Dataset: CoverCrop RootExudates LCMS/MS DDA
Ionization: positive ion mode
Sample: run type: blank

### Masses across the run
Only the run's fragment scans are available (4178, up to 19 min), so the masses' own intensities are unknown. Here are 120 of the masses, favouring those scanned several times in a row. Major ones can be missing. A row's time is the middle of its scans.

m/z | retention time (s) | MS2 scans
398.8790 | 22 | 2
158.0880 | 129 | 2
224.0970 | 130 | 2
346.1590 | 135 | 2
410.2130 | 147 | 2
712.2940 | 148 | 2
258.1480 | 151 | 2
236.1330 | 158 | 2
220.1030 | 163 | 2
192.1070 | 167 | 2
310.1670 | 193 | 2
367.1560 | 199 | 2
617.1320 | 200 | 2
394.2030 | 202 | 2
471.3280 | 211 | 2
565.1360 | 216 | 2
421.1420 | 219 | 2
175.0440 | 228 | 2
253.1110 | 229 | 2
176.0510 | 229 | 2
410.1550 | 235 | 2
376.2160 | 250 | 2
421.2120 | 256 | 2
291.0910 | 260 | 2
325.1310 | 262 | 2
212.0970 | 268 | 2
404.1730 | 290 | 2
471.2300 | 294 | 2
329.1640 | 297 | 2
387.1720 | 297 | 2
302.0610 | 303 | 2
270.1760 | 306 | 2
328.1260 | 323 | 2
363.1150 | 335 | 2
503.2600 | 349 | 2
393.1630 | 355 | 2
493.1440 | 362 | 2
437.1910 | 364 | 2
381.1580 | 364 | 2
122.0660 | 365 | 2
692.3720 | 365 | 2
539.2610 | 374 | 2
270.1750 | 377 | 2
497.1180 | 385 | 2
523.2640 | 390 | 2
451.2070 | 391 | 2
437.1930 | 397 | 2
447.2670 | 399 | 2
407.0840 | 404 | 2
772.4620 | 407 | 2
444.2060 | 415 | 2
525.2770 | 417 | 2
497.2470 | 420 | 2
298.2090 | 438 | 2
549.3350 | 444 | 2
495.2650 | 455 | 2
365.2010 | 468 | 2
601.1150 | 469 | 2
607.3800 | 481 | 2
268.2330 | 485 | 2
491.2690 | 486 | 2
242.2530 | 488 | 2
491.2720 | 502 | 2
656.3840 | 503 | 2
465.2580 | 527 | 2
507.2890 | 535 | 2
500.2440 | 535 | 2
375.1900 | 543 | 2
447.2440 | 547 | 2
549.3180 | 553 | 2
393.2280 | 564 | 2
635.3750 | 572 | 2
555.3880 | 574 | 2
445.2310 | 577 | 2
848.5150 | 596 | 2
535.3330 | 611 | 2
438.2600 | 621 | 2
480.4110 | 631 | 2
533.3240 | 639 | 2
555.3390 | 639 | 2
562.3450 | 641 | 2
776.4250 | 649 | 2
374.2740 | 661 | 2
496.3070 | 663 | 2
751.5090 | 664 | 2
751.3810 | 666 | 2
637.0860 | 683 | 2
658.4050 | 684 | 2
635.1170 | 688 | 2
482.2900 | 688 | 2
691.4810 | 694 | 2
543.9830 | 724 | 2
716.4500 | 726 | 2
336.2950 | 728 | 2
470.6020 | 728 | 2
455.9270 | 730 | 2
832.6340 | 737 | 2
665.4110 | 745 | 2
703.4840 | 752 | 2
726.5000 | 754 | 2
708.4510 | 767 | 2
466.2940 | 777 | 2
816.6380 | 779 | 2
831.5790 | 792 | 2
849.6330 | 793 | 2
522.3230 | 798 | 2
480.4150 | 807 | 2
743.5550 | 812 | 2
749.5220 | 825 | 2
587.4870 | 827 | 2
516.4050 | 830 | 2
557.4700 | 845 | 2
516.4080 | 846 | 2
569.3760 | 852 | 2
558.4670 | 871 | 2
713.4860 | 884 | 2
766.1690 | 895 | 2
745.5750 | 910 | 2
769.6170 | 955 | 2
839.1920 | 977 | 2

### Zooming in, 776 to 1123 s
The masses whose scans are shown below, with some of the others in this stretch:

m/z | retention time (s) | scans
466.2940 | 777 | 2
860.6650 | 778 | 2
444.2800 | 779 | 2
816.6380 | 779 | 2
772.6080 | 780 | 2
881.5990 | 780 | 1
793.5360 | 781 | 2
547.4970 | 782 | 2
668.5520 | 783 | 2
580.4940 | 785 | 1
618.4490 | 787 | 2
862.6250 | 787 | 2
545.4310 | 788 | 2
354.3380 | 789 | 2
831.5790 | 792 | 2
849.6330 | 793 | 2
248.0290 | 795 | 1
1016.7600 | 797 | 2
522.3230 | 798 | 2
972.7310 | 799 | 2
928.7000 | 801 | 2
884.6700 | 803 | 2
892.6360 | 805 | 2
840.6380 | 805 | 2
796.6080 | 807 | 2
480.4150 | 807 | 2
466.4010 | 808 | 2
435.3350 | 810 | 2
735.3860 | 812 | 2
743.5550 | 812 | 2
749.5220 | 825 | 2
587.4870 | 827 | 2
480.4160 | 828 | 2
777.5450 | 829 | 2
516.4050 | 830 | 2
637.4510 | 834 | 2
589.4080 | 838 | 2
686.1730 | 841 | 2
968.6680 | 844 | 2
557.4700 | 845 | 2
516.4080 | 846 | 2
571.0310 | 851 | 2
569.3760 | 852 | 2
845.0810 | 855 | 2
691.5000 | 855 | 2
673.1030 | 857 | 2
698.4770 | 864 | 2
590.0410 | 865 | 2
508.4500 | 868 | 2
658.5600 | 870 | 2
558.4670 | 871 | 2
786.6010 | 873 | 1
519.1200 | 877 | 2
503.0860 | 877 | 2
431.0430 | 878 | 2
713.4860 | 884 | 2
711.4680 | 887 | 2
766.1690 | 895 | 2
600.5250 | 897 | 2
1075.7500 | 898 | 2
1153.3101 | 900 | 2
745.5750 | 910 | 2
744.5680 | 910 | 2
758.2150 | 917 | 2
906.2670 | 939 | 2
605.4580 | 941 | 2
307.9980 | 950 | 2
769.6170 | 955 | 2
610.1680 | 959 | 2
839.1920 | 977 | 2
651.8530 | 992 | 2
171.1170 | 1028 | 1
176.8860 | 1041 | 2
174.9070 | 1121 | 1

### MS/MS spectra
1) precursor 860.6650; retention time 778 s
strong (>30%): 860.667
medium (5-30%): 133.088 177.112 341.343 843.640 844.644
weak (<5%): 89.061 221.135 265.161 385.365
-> Tentative composition C44H94NO14+.
Annotated peaks:
89.061 = C4H9O2+
177.112 = C8H17O4+
221.135 = C17H17+
341.343 = C22H45O2+
385.365 = C24H49O3+
843.640 = C44H91O14+
844.644 = C43H90NO14+
860.667 = C44H94NO14+ precursor

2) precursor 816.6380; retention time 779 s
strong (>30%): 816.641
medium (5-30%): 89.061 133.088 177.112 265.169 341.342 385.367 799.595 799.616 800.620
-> Tentative composition C42H90NO13+.
Annotated peaks:
89.061 = C4H9O2+
177.112 = C8H17O4+
341.342 = C22H45O2+
385.367 = C24H49O3+
799.616 = C42H87O13+
816.641 = C42H90NO13+ precursor

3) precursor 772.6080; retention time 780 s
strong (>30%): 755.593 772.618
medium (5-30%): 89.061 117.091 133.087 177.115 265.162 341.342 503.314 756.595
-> Composition C40H86NO12+; not identified further. Class: Organooxygen compounds.
Annotated peaks:
117.091 = C6H13O2+
133.087 = C6H13O3+
341.342 = C22H45O2+
755.593 = C40H83O12+
772.618 = C40H86NO12+ precursor

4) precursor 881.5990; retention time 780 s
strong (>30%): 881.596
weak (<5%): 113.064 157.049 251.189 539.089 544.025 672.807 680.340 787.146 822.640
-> Tentative composition C44H90KO14+. This ion alone may not settle the call.

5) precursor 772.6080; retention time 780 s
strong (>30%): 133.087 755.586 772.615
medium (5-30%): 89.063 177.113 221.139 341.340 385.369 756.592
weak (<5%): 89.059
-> Likely formula C40H82O12 ([M+NH4]+, ion C40H86NO12+). Class: Organooxygen compounds.
Ranked candidates for C40H82O12 [M+NH4]+:
CCCCCCCCCCCCCCCCCCOCCOCCOCCOCCOCCOCCOCCOCCOCCOCCOCCO (0.45)
other (0.55)
Annotated peaks:
89.059 = C4H9O2+
133.087 = C6H13O3+
177.113 = C8H17O4+
221.139 = C10H21O5+
341.340 = C22H45O2+
385.369 = C24H49O3+
755.586 = C40H83O12+
772.615 = C40H86NO12+ precursor

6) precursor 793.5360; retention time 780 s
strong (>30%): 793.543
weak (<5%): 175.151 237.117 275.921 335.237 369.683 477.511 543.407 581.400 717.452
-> Comes out with scan 5, and together they fit one molecule, C40H82O12, as [M+NH4]+ there and [M+K]+ here. So this ion is probably C40H82KO12+.

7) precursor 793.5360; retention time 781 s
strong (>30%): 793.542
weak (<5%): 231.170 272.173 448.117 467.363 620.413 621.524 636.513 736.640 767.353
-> Elutes with scan 5, and the two masses fit one molecule, C40H82O12, as [M+NH4]+ there and [M+K]+ here. So this ion is probably C40H82KO12+.

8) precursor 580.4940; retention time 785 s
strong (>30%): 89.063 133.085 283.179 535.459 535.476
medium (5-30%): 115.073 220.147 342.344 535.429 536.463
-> Tentative composition C35H66NO5+.
Annotated peaks:
535.476 = C34H63O4+

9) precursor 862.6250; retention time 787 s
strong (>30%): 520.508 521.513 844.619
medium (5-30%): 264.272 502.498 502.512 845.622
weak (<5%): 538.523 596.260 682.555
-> Likely formula C46H87NO13 ([M+H]+, ion C46H88NO13+). Class: Sphingolipids. This scan alone may not settle the call.
Annotated peaks:
502.498 = C34H64NO+
520.508 = C34H66NO2+
844.619 = C46H86NO12+

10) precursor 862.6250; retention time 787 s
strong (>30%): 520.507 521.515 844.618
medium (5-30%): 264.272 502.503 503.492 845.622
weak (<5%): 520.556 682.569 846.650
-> Likely formula C46H87NO13 ([M+H]+, ion C46H88NO13+). Class: Sphingolipids.
Annotated peaks:
502.503 = C34H64NO+
520.507 = C34H66NO2+
844.618 = C46H86NO12+

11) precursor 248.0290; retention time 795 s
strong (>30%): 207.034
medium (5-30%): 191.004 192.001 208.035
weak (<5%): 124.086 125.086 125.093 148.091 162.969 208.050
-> Reads as siloxane background ion.

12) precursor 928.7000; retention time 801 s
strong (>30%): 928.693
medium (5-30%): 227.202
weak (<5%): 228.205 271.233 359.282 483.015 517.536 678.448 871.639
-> Likely formula C48H94O15 ([M+NH4]+, ion C48H98NO15+).
Ranked candidates for C48H94O15 [M+NH4]+:
CCCCCCCCCCCC(=O)OCCOCCOCCOCCOCCOCCOCCOCCOCCOCCOCCOCCOC(=O)CCCCCCCCCCC (0.41)
other (0.59)
Annotated peaks:
227.202 = C14H27O2+
928.693 = C48H98NO15+ precursor

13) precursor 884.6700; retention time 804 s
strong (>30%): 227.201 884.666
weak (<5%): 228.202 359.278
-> Likely CCCCCCCCCCCC(=O)OCCOCCOCCOCCOCCOCCOCCOCCOCCOCCOCCOC(=O)CCCCCCCCCCC or a close isomer (C46H90O14, [M+NH4]+). This scan alone may not settle the call.
Annotated peaks:
227.201 = C14H27O2+
884.666 = C46H94NO14+ precursor

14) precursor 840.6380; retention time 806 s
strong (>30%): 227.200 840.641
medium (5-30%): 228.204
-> Likely CCCCCCCCCCCC(=O)OCCOCCOCCOCCOCCOCCOCCOCCOCCOCCOC(=O)CCCCCCCCCCC or a close isomer (C44H86O13, [M+NH4]+).
Annotated peaks:
227.200 = C14H27O2+
840.641 = C44H90NO13+ precursor

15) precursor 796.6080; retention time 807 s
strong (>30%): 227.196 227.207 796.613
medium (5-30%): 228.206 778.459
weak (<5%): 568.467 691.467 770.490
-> Tentative composition C42H86NO12+. This scan alone may not settle the call. Much of the strong signal is not assigned to this ion.

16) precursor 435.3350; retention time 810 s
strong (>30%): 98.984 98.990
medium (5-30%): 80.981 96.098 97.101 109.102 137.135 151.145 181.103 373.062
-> Tentative composition C22H48N2O4P+.
Ranked candidates for C22H47N2O4P [M+H]+:
bis(2-aminoethyl) [(Z)-octadec-9-enyl] phosphate, CCCCCCCCC=CCCCCCCCCOP(=O)(OCCN)OCCN (0.38)
other (0.62)
Annotated peaks:
97.101 = C7H13+
98.984 = H4O4P+
109.102 = C8H13+
181.103 = C14H13+

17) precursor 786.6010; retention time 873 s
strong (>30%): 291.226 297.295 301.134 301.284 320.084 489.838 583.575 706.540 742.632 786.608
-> Tentative composition C44H85NO8P+.

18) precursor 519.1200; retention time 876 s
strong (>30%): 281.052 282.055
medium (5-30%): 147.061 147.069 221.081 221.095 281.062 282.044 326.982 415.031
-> Reads as siloxane background ion. This scan alone may not settle the call.

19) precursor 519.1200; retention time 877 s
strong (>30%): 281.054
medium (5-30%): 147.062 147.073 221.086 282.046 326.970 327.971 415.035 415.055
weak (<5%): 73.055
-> Reads as siloxane background ion.

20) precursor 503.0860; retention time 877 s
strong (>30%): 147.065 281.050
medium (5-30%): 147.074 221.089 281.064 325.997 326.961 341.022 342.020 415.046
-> Reads as siloxane background ion.

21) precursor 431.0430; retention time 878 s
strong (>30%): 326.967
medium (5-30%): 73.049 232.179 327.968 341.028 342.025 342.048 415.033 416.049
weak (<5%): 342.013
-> Reads as inorganic or metal-containing ion.

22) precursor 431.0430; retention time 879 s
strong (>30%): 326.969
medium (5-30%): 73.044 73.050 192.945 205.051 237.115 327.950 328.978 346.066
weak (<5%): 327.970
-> Reads as inorganic or metal-containing ion. This scan alone may not settle the call.

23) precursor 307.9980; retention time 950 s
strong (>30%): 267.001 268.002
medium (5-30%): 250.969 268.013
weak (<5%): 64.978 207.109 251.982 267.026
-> Reads as siloxane background ion.

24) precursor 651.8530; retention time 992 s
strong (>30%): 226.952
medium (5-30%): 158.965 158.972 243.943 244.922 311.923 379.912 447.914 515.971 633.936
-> Reads as inorganic or metal-containing ion.

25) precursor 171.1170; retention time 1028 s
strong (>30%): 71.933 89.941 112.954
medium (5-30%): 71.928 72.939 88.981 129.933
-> Reads as inorganic or metal-containing ion.

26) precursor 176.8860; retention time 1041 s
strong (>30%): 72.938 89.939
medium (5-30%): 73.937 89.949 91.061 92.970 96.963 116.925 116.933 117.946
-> Reads as inorganic or metal-containing ion.

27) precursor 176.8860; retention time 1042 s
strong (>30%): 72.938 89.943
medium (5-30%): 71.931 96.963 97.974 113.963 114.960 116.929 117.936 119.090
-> Reads as inorganic or metal-containing ion.

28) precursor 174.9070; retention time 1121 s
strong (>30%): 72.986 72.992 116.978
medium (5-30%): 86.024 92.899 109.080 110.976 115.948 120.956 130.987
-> Reads as inorganic or metal-containing ion.

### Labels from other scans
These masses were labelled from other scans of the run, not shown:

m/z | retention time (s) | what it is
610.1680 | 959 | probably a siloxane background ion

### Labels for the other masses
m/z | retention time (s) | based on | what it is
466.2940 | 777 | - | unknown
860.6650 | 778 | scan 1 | tentatively C44H94NO14+, in a PEG-type series, so probably a contaminant
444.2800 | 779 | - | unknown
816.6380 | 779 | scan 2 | tentatively C42H90NO13+, in a PEG-type series, so probably a contaminant
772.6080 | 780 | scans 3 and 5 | probably C40H82O12 [M+NH4]+, in a PEG-type series, so probably a contaminant
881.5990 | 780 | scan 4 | tentatively C44H90KO14+
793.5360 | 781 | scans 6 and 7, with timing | probably [M+K]+ of the molecule that gives 772.6080 (C40H82O12), in a PEG-type series, so probably a contaminant
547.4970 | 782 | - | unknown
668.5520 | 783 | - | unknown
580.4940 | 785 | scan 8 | tentatively C35H66NO5+
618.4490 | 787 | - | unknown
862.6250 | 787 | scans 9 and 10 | probably C46H87NO13 [M+H]+
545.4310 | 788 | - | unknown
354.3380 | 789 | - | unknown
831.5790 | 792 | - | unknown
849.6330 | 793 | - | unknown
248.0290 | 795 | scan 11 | probably a siloxane background ion
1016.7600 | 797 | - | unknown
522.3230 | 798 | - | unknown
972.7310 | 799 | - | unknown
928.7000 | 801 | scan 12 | probably C48H94O15 [M+NH4]+
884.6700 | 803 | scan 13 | likely CCCCCCCCCCCC(=O)OCCOCCOCCOCCOCCOCCOCCOCCOCCOCCOCCOC(=O)CCCCCCCCCCC or an isomer, C46H90O14 [M+NH4]+, usually a lab contaminant
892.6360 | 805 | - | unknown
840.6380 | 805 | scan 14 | likely CCCCCCCCCCCC(=O)OCCOCCOCCOCCOCCOCCOCCOCCOCCOCCOC(=O)CCCCCCCCCCC or an isomer, C44H86O13 [M+NH4]+, usually a lab contaminant
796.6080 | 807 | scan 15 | tentatively C42H86NO12+ (the spectrum may be mixed)
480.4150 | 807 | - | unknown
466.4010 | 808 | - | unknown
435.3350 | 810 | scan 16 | tentatively C22H48N2O4P+
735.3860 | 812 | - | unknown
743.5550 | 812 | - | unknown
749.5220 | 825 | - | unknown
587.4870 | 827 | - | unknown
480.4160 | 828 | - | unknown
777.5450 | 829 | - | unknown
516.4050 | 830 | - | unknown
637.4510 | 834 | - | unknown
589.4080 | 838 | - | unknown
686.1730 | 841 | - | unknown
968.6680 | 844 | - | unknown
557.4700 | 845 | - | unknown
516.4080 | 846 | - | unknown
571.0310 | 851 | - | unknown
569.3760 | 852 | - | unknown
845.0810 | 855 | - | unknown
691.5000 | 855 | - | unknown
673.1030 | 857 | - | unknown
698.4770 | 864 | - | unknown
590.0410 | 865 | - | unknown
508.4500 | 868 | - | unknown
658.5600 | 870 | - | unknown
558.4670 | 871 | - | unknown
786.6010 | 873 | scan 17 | tentatively C44H85NO8P+
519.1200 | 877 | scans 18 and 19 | probably a siloxane background ion
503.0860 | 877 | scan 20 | probably a siloxane background ion
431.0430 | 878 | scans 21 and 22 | probably an inorganic or metal-containing ion
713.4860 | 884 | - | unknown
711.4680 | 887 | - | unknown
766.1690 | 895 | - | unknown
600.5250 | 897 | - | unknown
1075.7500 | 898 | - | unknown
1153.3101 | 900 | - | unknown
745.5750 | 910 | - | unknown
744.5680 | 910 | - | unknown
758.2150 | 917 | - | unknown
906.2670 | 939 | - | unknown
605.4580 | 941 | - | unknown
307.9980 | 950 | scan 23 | probably a siloxane background ion
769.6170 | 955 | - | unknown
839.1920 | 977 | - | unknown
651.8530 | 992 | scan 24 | probably an inorganic or metal-containing ion
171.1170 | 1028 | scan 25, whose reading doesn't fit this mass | unknown
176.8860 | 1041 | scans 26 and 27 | probably an inorganic or metal-containing ion
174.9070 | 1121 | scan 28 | probably an inorganic or metal-containing ion

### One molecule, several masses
- At 780 s, 2 masses probably come from one molecule, C40H82O12, in a PEG-type series, so probably a contaminant: 772.6080 [M+NH4]+ and 793.5360 [M+K]+.